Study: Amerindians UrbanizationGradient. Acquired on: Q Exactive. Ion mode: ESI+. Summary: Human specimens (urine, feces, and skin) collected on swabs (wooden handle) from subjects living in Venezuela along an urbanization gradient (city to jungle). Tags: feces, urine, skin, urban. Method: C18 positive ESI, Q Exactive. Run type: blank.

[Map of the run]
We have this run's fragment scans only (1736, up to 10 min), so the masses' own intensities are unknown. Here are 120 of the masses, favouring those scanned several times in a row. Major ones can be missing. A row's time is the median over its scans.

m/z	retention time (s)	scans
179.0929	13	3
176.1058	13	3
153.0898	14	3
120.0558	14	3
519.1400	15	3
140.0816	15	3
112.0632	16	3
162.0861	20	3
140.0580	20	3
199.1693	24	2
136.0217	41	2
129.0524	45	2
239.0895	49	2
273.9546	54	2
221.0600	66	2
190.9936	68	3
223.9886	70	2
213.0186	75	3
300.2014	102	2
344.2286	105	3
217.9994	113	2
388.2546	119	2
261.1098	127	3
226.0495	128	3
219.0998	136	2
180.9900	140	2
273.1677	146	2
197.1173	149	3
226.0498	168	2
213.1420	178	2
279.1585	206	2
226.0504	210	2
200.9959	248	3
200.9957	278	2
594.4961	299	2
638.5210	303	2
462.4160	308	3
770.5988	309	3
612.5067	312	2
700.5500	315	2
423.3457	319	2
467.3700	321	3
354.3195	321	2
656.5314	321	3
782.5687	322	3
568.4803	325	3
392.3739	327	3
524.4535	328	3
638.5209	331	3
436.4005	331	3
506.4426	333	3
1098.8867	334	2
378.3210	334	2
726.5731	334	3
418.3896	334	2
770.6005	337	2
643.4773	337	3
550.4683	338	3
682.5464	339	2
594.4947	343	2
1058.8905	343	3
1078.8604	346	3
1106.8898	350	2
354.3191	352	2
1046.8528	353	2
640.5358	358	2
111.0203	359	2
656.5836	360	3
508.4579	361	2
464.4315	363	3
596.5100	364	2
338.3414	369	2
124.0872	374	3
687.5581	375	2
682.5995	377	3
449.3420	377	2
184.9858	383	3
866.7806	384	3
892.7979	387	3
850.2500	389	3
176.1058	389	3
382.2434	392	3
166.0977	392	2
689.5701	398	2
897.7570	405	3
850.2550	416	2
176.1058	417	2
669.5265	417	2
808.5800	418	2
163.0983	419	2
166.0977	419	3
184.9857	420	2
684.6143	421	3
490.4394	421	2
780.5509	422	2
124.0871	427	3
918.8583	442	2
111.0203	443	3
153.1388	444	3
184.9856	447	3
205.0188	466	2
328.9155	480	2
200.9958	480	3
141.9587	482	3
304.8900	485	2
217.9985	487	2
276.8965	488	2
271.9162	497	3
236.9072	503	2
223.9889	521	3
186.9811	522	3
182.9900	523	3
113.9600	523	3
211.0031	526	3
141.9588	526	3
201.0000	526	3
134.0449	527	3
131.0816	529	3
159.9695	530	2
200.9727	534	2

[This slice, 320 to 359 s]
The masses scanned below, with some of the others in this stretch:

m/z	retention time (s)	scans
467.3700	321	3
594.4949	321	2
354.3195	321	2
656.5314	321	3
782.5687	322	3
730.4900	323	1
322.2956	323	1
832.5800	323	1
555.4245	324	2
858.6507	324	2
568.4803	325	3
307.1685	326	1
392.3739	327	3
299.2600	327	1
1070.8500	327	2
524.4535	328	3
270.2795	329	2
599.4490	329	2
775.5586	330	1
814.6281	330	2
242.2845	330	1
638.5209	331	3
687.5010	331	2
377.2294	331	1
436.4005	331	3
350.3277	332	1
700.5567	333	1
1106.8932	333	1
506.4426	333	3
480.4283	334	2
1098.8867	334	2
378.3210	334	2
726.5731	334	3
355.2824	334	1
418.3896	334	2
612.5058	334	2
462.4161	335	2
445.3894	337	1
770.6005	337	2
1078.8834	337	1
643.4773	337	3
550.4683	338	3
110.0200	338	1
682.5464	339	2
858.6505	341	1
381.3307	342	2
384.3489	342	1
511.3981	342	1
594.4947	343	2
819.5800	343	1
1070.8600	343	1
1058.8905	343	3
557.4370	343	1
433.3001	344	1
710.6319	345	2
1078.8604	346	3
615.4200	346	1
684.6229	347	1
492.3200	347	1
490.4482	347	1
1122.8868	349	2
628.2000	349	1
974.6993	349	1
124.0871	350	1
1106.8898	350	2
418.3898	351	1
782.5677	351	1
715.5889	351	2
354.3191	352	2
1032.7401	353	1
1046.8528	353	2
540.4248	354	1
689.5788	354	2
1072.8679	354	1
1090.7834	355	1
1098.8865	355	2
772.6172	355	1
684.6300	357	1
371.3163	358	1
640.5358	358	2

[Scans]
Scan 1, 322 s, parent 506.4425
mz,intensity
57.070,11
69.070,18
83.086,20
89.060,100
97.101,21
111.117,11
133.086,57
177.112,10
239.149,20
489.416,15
Likely formula C28H56O6 ([M+NH4]+, ion C28H60NO6+). Likely class: Organooxygen compounds.
Structure candidates for C28H56O6 [M+NH4]+, most likely first: CCCCCCCCC=CCCCCCCCCOCCOCCOCCOCCOCCO, p=0.49; something else, p=0.51
Peak formulas, by exact mass: 489.416 C28H57O6+ (loss of NH3); 239.149 C10H23O6+; 111.117 C8H15+; 97.101 C7H13+; 83.086 C6H11+; 69.070 C5H9+; 57.070 C4H9+

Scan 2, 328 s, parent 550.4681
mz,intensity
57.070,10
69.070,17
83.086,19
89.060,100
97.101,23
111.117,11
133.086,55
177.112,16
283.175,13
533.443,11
[M+NH4]+ of C30H60O7; a weak lead is CCCCCCCCC=CCCCCCCCCOCCOCCOCCOCCOCCOCCO or something close to it. Likely class: Organooxygen compounds.
Peak formulas, by exact mass: 533.443 C30H61O7+ (loss of NH3); 283.175 C12H27O7+; 111.117 C8H15+; 97.101 C7H13+; 83.086 C6H11+; 69.070 C5H9+; 57.070 C4H9+

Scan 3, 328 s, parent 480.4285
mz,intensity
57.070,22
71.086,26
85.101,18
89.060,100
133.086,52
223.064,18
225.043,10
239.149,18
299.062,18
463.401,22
Likely formula C26H54O6 ([M+NH4]+, ion C26H58NO6+). Likely class: Organooxygen compounds.
Structure candidates for C26H54O6 [M+NH4]+, most likely first: 2-[2-[2-[2-(2-hexadecoxyethoxy)ethoxy]ethoxy]ethoxy]ethanol, CCCCCCCCCCCCCCCCOCCOCCOCCOCCOCCO, p=0.48; something else, p=0.52
Peak formulas, by exact mass: 463.401 C26H55O6+ (loss of NH3); 239.149 C10H23O6+; 85.101 C6H13+; 71.086 C5H11+; 57.070 C4H9+

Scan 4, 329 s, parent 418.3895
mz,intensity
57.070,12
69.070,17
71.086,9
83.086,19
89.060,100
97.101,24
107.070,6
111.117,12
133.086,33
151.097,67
Likely formula C24H48O4 ([M+NH4]+, ion C24H52NO4+). Likely class: Organooxygen compounds.
Structure candidates for C24H48O4 [M+NH4]+, most likely first: 2-[2-[2-[(Z)-octadec-9-enoxy]ethoxy]ethoxy]ethanol, CCCCCCCCC=CCCCCCCCCOCCOCCOCCO, p=0.44; something else, p=0.56
Peak formulas, by exact mass: 151.097 C6H15O4+; 111.117 C8H15+; 107.070 C4H11O3+; 97.101 C7H13+; 83.086 C6H11+; 71.086 C5H11+; 69.070 C5H9+; 57.070 C4H9+

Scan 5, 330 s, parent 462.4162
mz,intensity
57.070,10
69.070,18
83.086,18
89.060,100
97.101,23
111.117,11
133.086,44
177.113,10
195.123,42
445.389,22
Composition C26H56NO5+; not identified further. Another ion of the same compound would help confirm this.
Peak formulas, by exact mass: 445.389 C26H53O5+ (loss of NH3); 195.123 C8H19O5+; 111.117 C8H15+; 97.101 C7H13+; 83.086 C6H11+; 69.070 C5H9+; 57.070 C4H9+

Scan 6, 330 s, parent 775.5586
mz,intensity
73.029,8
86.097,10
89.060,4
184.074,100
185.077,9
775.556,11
Best ion formula, uncertain: C39H81N2NaO9P+. Another ion of the same compound would help confirm this.
Peak formulas, by exact mass: 775.556 C39H81N2NaO9P+ (precursor); 86.097 C5H12N+; 73.029 C3H5O2+

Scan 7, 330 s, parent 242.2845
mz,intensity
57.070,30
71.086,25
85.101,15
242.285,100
Composition C16H36N+; not identified further. Likely class: Organonitrogen compounds.
Peak formulas, by exact mass: 242.285 C16H36N+ (precursor); 85.101 C6H13+; 71.086 C5H11+; 57.070 C4H9+

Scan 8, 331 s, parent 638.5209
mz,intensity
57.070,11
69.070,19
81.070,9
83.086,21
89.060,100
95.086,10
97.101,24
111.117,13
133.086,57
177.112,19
[M+NH4]+ of C34H68O9; a weak lead is CCCCCCCCC=CCCCCCCCCOCCOCCOCCOCCOCCOCCOCCOCCO or something close to it. Likely class: Organooxygen compounds.
Peak formulas, by exact mass: 111.117 C8H15+; 97.101 C7H13+; 95.086 C7H11+; 83.086 C6H11+; 81.070 C6H9+; 69.070 C5H9+; 57.070 C4H9+

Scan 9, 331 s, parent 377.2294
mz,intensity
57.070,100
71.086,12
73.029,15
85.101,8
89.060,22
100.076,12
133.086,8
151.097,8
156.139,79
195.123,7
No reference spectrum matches. Candidate ion formulas, none certain: C17H33N2O7+ 0.24. Fragments with one fitting formula: 89.060 C4H9O2+, 85.101 C6H13+, 73.029 C3H5O2+, 71.086 C5H11+, 57.070 C4H9+.

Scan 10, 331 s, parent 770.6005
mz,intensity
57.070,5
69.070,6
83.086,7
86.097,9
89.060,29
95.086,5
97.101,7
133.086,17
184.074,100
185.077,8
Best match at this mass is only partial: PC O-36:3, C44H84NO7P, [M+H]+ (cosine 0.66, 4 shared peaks). Formula: undetermined. Fragments with one fitting formula: 97.101 C7H13+, 89.060 C4H9O2+, 86.097 C5H12N+, 83.086 C6H11+, 69.070 C5H9+, 57.070 C4H9+.

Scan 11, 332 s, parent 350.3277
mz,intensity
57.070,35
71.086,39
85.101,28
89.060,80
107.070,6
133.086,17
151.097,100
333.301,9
[M+NH4]+ of C19H40O4; a weak lead is 2-[2-(2-tridecoxyethoxy)ethoxy]ethanol, CCCCCCCCCCCCCOCCOCCOCCO or something close to it.
Peak formulas, by exact mass: 333.301 C19H41O4+ (loss of NH3); 151.097 C6H15O4+; 107.070 C4H11O3+; 85.101 C6H13+; 71.086 C5H11+; 57.070 C4H9+

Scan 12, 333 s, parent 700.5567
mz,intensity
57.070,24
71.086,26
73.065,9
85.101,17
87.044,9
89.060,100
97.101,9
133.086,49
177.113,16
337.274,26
[M+NH4]+ of C36H74O11; a weak lead is CCCCCCCCCCCCCCCCOCCOCCOCCOCCOCCOCCOCCOCCOCCOCCO or something close to it.
Structure candidates for C36H74O11 [M+NH4]+, most likely first: CCCCCCCCCCCCCCCCOCCOCCOCCOCCOCCOCCOCCOCCOCCOCCO, p=0.40; something else, p=0.60
Peak formulas, by exact mass: 337.274 C21H37O3+; 177.113 C8H17O4+; 133.086 C6H13O3+; 97.101 C7H13+; 89.060 C4H9O2+; 87.044 C4H7O2+; 85.101 C6H13+; 73.065 C4H9O+; 71.086 C5H11+; 57.070 C4H9+

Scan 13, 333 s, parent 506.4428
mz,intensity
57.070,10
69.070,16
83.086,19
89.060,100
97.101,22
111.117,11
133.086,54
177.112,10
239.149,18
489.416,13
Likely formula C28H56O6 ([M+NH4]+, ion C28H60NO6+). Likely class: Organooxygen compounds.
Structure candidates for C28H56O6 [M+NH4]+, most likely first: CCCCCCCCC=CCCCCCCCCOCCOCCOCCOCCOCCO, p=0.49; something else, p=0.51
Peak formulas, by exact mass: 489.416 C28H57O6+ (loss of NH3); 239.149 C10H23O6+; 111.117 C8H15+; 97.101 C7H13+; 83.086 C6H11+; 69.070 C5H9+; 57.070 C4H9+

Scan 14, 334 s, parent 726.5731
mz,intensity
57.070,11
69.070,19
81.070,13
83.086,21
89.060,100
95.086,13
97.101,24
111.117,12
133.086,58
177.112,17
[M+NH4]+ of C38H76O11; a weak lead is CCCCCCCCC=CCCCCCCCCOCCOCCOCCOCCOCCOCCOCCOCCOCCOCCO or something close to it. Likely class: Organooxygen compounds.
Peak formulas, by exact mass: 111.117 C8H15+; 97.101 C7H13+; 95.086 C7H11+; 83.086 C6H11+; 81.070 C6H9+; 69.070 C5H9+; 57.070 C4H9+

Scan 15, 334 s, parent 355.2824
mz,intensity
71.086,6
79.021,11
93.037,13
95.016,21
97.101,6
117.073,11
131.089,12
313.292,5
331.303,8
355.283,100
Appears at about the same time as scan 11, and the two masses fit one molecule, C19H40O4, as [M+NH4]+ there and [M+Na]+ here. Going by this scan only: Composition C21H39O4+; not identified further. This scan alone may not settle the call.

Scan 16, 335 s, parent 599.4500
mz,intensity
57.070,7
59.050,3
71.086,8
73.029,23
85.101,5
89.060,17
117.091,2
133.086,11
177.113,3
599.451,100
[M+Na]+ of C32H64O8; a weak lead is CCCCCCCCC=CCCCCCCCCOCCOCCOCCOCCOCCOCCOCCO or something close to it. Likely class: Organooxygen compounds. Another ion of the same compound would help confirm this.
Peak formulas, by exact mass: 599.451 C32H64NaO8+ (precursor); 117.091 C6H13O2+; 85.101 C6H13+; 73.029 C3H5O2+; 71.086 C5H11+; 59.050 C3H7O+; 57.070 C4H9+

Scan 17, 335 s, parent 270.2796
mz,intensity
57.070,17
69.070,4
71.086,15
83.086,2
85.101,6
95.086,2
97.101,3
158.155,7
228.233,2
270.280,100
Likely formula C17H35NO ([M+H]+, ion C17H36NO+).
Structure candidates for C17H35NO [M+H]+, most likely first: N-hexadecylformamide, CCCCCCCCCCCCCCCCNC=O, p=0.06; Capsi-amide, CC(=O)NCCCCCCCCCCCCC(C)C, p=0.06; something else, p=0.88
Peak formulas, by exact mass: 270.280 C17H36NO+ (precursor); 228.233 C14H30NO+ (loss of C3H6); 158.155 C9H20NO+; 97.101 C7H13+; 95.086 C7H11+; 85.101 C6H13+; 83.086 C6H11+; 71.086 C5H11+; 69.070 C5H9+; 57.070 C4H9+

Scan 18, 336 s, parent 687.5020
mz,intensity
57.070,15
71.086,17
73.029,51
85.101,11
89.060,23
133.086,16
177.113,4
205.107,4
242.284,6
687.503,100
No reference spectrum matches. Formula: undetermined. Fragments with one fitting formula: 89.060 C4H9O2+, 85.101 C6H13+, 73.029 C3H5O2+, 71.086 C5H11+, 57.070 C4H9+.

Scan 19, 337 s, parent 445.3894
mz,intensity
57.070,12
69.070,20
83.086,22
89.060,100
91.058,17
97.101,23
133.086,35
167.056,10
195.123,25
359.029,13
Comes out with scan 3, and together they fit one molecule, C26H54O6, as [M+NH4]+ there and [M+H-H2O]+ here. From this scan alone: [M+H]+ of C26H52O5; a weak lead is 2-[2-[2-(2-octadec-9-enoxyethoxy)ethoxy]ethoxy]ethanol, CCCCCCCCC=CCCCCCCCCOCCOCCOCCOCCO or something close to it. Likely class: Organooxygen compounds.
Peak formulas, by exact mass: 195.123 C8H19O5+; 97.101 C7H13+; 83.086 C6H11+; 69.070 C5H9+; 57.070 C4H9+

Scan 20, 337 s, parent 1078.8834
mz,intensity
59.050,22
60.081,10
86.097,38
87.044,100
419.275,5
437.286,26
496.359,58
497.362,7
Best ion formula, uncertain: C71H116NO6+.
Peak formulas, by exact mass: 496.359 C35H46NO+; 437.286 C32H37O+; 419.275 C32H35+; 87.044 C4H7O2+; 59.050 C3H7O+

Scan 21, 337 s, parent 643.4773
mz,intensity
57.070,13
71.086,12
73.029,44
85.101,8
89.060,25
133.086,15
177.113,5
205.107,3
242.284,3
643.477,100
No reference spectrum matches. Formula: undetermined. Fragments with one fitting formula: 89.060 C4H9O2+, 85.101 C6H13+, 73.029 C3H5O2+, 71.086 C5H11+, 57.070 C4H9+.

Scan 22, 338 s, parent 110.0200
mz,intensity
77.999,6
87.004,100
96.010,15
Likely inorganic or metal-containing ion.

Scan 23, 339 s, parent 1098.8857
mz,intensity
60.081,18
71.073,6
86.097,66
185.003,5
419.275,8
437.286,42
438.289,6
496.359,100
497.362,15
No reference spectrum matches. Formula: undetermined. Fragments with one fitting formula: 86.097 C5H12N+, 60.081 C3H10N+.

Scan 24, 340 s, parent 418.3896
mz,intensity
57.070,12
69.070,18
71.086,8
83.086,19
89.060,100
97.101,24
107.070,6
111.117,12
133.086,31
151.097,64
Likely formula C24H48O4 ([M+NH4]+, ion C24H52NO4+). Likely class: Organooxygen compounds.
Structure candidates for C24H48O4 [M+NH4]+, most likely first: 2-[2-[2-[(Z)-octadec-9-enoxy]ethoxy]ethoxy]ethanol, CCCCCCCCC=CCCCCCCCCOCCOCCOCCO, p=0.44; something else, p=0.56
Peak formulas, by exact mass: 151.097 C6H15O4+; 111.117 C8H15+; 107.070 C4H11O3+; 97.101 C7H13+; 83.086 C6H11+; 71.086 C5H11+; 69.070 C5H9+; 57.070 C4H9+

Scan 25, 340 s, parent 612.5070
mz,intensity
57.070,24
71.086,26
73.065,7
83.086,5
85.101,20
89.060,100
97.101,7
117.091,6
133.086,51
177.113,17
[M+NH4]+ of C32H66O9; a weak lead is CCCCCCCCCCCCCCCCOCCOCCOCCOCCOCCOCCOCCOCCO or something close to it.
Peak formulas, by exact mass: 117.091 C6H13O2+; 97.101 C7H13+; 85.101 C6H13+; 83.086 C6H11+; 73.065 C4H9O+; 71.086 C5H11+; 57.070 C4H9+

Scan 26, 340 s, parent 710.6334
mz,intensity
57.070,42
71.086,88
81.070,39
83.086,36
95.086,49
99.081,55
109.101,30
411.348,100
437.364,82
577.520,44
Level 3: TG 40:1 | C43H80O6 | [M+NH4]+.
Peak formulas, by exact mass: 577.520 C37H69O4+; 437.364 C27H49O4+; 411.348 C25H47O4+; 109.101 C8H13+; 99.081 C6H11O+; 95.086 C7H11+; 83.086 C6H11+; 81.070 C6H9+; 71.086 C5H11+; 57.070 C4H9+

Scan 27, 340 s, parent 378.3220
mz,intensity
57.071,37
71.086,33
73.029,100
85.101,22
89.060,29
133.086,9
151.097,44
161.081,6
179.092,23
Likely formula C20H40O5 ([M+NH4]+, ion C20H44NO5+).
Structure candidates for C20H40O5 [M+NH4]+, most likely first: CCCCCCCCCCCCCOCCOCCOCCOC=O (in silico), p=0.17; something else, p=0.83
Peak formulas, by exact mass: 179.092 C7H15O5+; 161.081 C7H13O4+; 151.097 C6H15O4+; 85.101 C6H13+; 73.029 C3H5O2+; 71.086 C5H11+; 57.071 C4H9+

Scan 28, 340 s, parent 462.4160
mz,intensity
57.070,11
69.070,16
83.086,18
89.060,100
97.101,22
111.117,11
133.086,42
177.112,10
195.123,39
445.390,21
Elutes with scan 19, and the two masses fit one molecule, C26H52O5, as [M+H]+ there and [M+NH4]+ here. [M+NH4]+ of C26H52O5; a weak lead is 2-[2-[2-(2-octadec-9-enoxyethoxy)ethoxy]ethoxy]ethanol, CCCCCCCCC=CCCCCCCCCOCCOCCOCCOCCO or something close to it. Likely class: Organooxygen compounds.
Peak formulas, by exact mass: 445.390 C26H53O5+ (loss of NH3); 195.123 C8H19O5+; 111.117 C8H15+; 97.101 C7H13+; 83.086 C6H11+; 69.070 C5H9+; 57.070 C4H9+

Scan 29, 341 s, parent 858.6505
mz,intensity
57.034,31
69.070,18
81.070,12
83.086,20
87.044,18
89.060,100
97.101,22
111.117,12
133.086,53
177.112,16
Likely formula C44H88O14 ([M+NH4]+, ion C44H92NO14+).
Structure candidates for C44H88O14 [M+NH4]+, most likely first: CCCCCCCCC=CCCCCCCCCOCCOCCOCCOCCOCCOCCOCCOCCOCCOCCOCCOCCOCCO (in silico), p=0.14; something else, p=0.86
Peak formulas, by exact mass: 177.112 C8H17O4+; 133.086 C6H13O3+; 111.117 C8H15+; 97.101 C7H13+; 89.060 C4H9O2+; 87.044 C4H7O2+; 83.086 C6H11+; 81.070 C6H9+; 69.070 C5H9+; 57.034 C3H5O+

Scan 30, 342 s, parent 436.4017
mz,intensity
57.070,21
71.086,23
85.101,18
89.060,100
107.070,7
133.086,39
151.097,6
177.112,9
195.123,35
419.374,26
[M+NH4]+ of C24H50O5; probably 2-[2-[2-(2-hexadecoxyethoxy)ethoxy]ethoxy]ethanol, CCCCCCCCCCCCCCCCOCCOCCOCCOCCO or a near isomer. Likely class: Organooxygen compounds.
Peak formulas, by exact mass: 419.374 C24H51O5+ (loss of NH3); 195.123 C8H19O5+; 151.097 C6H15O4+; 107.070 C4H11O3+; 85.101 C6H13+; 71.086 C5H11+; 57.070 C4H9+

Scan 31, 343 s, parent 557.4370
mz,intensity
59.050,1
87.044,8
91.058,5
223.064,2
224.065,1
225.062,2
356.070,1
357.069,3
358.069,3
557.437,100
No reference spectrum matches. Formula: undetermined. Fragments with one fitting formula: 87.044 C4H7O2+, 59.050 C3H7O+.

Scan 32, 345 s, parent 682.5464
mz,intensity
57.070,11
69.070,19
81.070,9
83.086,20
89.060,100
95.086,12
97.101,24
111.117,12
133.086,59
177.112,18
[M+NH4]+ of C36H72O10; a weak lead is CCCCCCCCC=CCCCCCCCCOCCOCCOCCOCCOCCOCCOCCOCCOCCO or something close to it. Likely class: Organooxygen compounds.
Peak formulas, by exact mass: 111.117 C8H15+; 97.101 C7H13+; 95.086 C7H11+; 83.086 C6H11+; 81.070 C6H9+; 69.070 C5H9+; 57.070 C4H9+

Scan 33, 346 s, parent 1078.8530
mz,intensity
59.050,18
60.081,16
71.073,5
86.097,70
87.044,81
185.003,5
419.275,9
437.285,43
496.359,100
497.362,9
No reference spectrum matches. Formula: undetermined. Fragments with one fitting formula: 87.044 C4H7O2+, 86.097 C5H12N+, 60.081 C3H10N+, 59.050 C3H7O+.

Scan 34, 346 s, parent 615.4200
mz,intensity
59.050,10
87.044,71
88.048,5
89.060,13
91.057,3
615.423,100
Best ion formula, uncertain: C32H64KO8+. Another ion of the same compound would help confirm this.
Peak formulas, by exact mass: 615.423 C32H64KO8+ (precursor); 87.044 C4H7O2+; 59.050 C3H7O+

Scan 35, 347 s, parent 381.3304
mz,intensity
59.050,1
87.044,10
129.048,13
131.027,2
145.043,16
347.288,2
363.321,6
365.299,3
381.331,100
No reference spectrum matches. Formula: undetermined. Neutral losses: H2O to 363.321. Fragments with one fitting formula: 87.044 C4H7O2+, 59.050 C3H7O+.

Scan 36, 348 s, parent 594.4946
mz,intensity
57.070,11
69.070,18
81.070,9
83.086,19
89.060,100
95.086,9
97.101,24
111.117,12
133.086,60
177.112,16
[M+NH4]+ of C32H64O8; a weak lead is CCCCCCCCC=CCCCCCCCCOCCOCCOCCOCCOCCOCCOCCO or something close to it.
Peak formulas, by exact mass: 111.117 C8H15+; 97.101 C7H13+; 95.086 C7H11+; 83.086 C6H11+; 81.070 C6H9+; 69.070 C5H9+; 57.070 C4H9+

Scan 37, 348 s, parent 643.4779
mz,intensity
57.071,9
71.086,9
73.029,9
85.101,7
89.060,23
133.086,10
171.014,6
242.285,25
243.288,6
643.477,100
Likely formula C34H68O9 ([M+Na]+, ion C34H68NaO9+). Another ion of the same compound would help confirm this.
Peak formulas, by exact mass: 643.477 C34H68NaO9+ (precursor); 85.101 C6H13+; 73.029 C3H5O2+; 71.086 C5H11+; 57.071 C4H9+

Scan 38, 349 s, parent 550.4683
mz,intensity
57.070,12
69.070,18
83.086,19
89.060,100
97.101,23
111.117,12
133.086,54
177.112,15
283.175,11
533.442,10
[M+NH4]+ of C30H60O7; a weak lead is CCCCCCCCC=CCCCCCCCCOCCOCCOCCOCCOCCOCCO or something close to it. Likely class: Organooxygen compounds.
Peak formulas, by exact mass: 533.442 C30H61O7+ (loss of NH3); 283.175 C12H27O7+; 111.117 C8H15+; 97.101 C7H13+; 83.086 C6H11+; 69.070 C5H9+; 57.070 C4H9+

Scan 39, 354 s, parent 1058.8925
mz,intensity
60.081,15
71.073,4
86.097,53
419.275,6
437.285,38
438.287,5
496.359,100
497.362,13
Best ion formula, uncertain: C58H124NO14+. Another ion of the same compound would help confirm this.

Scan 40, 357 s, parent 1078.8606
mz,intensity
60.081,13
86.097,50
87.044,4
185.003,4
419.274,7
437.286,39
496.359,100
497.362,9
Best ion formula, uncertain: C64H112N5O8+. Another ion of the same compound would help confirm this.
Peak formulas, by exact mass: 185.003 C2H5N2O8+; 87.044 C4H7O2+; 86.097 C5H12N+; 60.081 C3H10N+

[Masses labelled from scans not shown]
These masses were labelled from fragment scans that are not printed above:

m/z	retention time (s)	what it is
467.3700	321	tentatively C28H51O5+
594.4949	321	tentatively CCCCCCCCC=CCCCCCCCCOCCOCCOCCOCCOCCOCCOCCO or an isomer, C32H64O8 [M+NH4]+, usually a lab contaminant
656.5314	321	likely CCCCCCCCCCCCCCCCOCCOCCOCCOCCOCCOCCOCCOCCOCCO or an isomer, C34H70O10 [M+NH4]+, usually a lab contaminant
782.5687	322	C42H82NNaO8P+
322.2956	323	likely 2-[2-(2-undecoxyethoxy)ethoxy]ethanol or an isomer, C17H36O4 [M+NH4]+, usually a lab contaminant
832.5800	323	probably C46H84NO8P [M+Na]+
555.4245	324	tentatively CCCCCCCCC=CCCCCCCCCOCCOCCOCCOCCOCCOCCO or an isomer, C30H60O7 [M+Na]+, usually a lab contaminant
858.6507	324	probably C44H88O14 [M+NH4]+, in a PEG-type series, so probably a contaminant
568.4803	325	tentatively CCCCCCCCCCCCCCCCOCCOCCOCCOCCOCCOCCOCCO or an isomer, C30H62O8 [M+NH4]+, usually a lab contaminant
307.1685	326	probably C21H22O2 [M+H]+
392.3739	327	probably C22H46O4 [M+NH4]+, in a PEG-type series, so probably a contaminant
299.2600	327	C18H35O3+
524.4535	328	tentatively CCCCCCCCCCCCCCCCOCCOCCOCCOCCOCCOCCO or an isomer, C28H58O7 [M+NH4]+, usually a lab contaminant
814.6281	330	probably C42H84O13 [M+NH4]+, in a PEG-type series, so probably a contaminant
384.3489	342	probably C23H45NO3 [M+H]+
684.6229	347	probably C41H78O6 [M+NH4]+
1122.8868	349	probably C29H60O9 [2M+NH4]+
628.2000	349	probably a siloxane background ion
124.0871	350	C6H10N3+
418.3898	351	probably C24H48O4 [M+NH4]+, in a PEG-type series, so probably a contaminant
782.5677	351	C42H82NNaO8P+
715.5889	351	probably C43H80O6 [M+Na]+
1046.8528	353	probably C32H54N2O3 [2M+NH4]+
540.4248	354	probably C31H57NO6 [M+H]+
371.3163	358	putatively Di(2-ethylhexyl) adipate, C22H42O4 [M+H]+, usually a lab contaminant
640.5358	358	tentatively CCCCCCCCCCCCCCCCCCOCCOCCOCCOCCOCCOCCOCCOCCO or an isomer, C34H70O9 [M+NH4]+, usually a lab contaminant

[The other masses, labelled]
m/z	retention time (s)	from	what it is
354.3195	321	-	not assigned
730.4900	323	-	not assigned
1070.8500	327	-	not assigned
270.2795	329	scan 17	probably C17H35NO [M+H]+
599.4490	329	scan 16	tentatively CCCCCCCCC=CCCCCCCCCOCCOCCOCCOCCOCCOCCOCCO or an isomer, C32H64O8 [M+Na]+, usually a lab contaminant
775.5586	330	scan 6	tentatively C39H81N2NaO9P+
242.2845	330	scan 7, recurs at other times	C16H36N+ (perhaps background, or a peak's tail)
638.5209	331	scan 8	tentatively CCCCCCCCC=CCCCCCCCCOCCOCCOCCOCCOCCOCCOCCOCCO or an isomer, C34H68O9 [M+NH4]+, usually a lab contaminant
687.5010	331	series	likely a PEG-type polymer or detergent, one of a series 44.026 Da apart in neutral mass
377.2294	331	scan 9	not assigned
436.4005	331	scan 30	likely 2-[2-[2-(2-hexadecoxyethoxy)ethoxy]ethoxy]ethanol or an isomer, C24H50O5 [M+NH4]+, usually a lab contaminant
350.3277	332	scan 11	tentatively 2-[2-(2-tridecoxyethoxy)ethoxy]ethanol or an isomer, C19H40O4 [M+NH4]+, usually a lab contaminant
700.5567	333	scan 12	tentatively CCCCCCCCCCCCCCCCOCCOCCOCCOCCOCCOCCOCCOCCOCCOCCO or an isomer, C36H74O11 [M+NH4]+, usually a lab contaminant
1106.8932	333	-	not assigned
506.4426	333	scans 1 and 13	probably C28H56O6 [M+NH4]+, in a PEG-type series, so probably a contaminant
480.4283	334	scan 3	probably C26H54O6 [M+NH4]+, in a PEG-type series, so probably a contaminant
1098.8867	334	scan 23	not assigned
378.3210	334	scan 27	probably C20H40O5 [M+NH4]+
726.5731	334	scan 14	tentatively CCCCCCCCC=CCCCCCCCCOCCOCCOCCOCCOCCOCCOCCOCCOCCOCCO or an isomer, C38H76O11 [M+NH4]+, usually a lab contaminant
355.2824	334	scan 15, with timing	probably C21H39O4+, though it may just be [M+Na]+ of the molecule that gives 350.3277 (tentatively 2-[2-(2-tridecoxyethoxy)ethoxy]ethanol or an isomer), usually a lab contaminant
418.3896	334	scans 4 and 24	probably C24H48O4 [M+NH4]+, in a PEG-type series, so probably a contaminant
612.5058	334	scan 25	tentatively CCCCCCCCCCCCCCCCOCCOCCOCCOCCOCCOCCOCCOCCO or an isomer, C32H66O9 [M+NH4]+, usually a lab contaminant
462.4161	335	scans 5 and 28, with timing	probably [M+NH4]+ of the molecule that gives 445.3894 (C26H52O5), usually a lab contaminant
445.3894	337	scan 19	tentatively 2-[2-[2-(2-octadec-9-enoxyethoxy)ethoxy]ethoxy]ethanol or an isomer, C26H52O5 [M+H]+, usually a lab contaminant
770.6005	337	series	likely a PEG-type polymer or detergent, one of a series 44.026 Da apart in neutral mass
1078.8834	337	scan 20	tentatively C71H116NO6+
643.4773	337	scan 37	probably C34H68O9 [M+Na]+, in a PEG-type series, so probably a contaminant
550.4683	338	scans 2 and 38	tentatively CCCCCCCCC=CCCCCCCCCOCCOCCOCCOCCOCCOCCO or an isomer, C30H60O7 [M+NH4]+, usually a lab contaminant
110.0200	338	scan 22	probably an inorganic or metal-containing ion
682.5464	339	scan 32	tentatively CCCCCCCCC=CCCCCCCCCOCCOCCOCCOCCOCCOCCOCCOCCOCCO or an isomer, C36H72O10 [M+NH4]+, usually a lab contaminant
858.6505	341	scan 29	probably C44H88O14 [M+NH4]+, in a PEG-type series, so probably a contaminant
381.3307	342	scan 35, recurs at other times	not assigned (perhaps background, or a peak's tail)
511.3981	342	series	likely a PEG-type polymer or detergent, one of a series 44.026 Da apart in neutral mass
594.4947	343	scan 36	tentatively CCCCCCCCC=CCCCCCCCCOCCOCCOCCOCCOCCOCCOCCO or an isomer, C32H64O8 [M+NH4]+, usually a lab contaminant
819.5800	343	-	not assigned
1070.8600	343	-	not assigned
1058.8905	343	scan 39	tentatively C58H124NO14+
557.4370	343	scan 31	not assigned
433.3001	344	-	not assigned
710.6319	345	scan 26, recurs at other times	TG 40:1, C43H80O6 [M+NH4]+ (perhaps background, or a peak's tail)
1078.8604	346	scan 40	tentatively C64H112N5O8+
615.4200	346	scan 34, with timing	probably [M+K]+ of the molecule that gives 594.4947 (tentatively CCCCCCCCC=CCCCCCCCCOCCOCCOCCOCCOCCOCCOCCO or an isomer), usually a lab contaminant
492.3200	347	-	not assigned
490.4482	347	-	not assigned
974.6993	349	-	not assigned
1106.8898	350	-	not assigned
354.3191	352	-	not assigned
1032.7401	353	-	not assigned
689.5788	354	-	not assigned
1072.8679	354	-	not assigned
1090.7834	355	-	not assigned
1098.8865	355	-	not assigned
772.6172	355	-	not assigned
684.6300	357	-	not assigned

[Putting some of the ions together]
- At 337 s, 2 masses probably come from one molecule, tentatively 2-[2-[2-(2-octadec-9-enoxyethoxy)ethoxy]ethoxy]ethanol or an isomer (C26H52O5), usually a lab contaminant: 445.3894 [M+H]+ and 462.4161 [M+NH4]+.
- At 343 s, 2 masses probably come from one molecule, tentatively CCCCCCCCC=CCCCCCCCCOCCOCCOCCOCCOCCOCCOCCO or an isomer (C32H64O8), usually a lab contaminant: 594.4947 [M+NH4]+ and 615.4200 [M+K]+.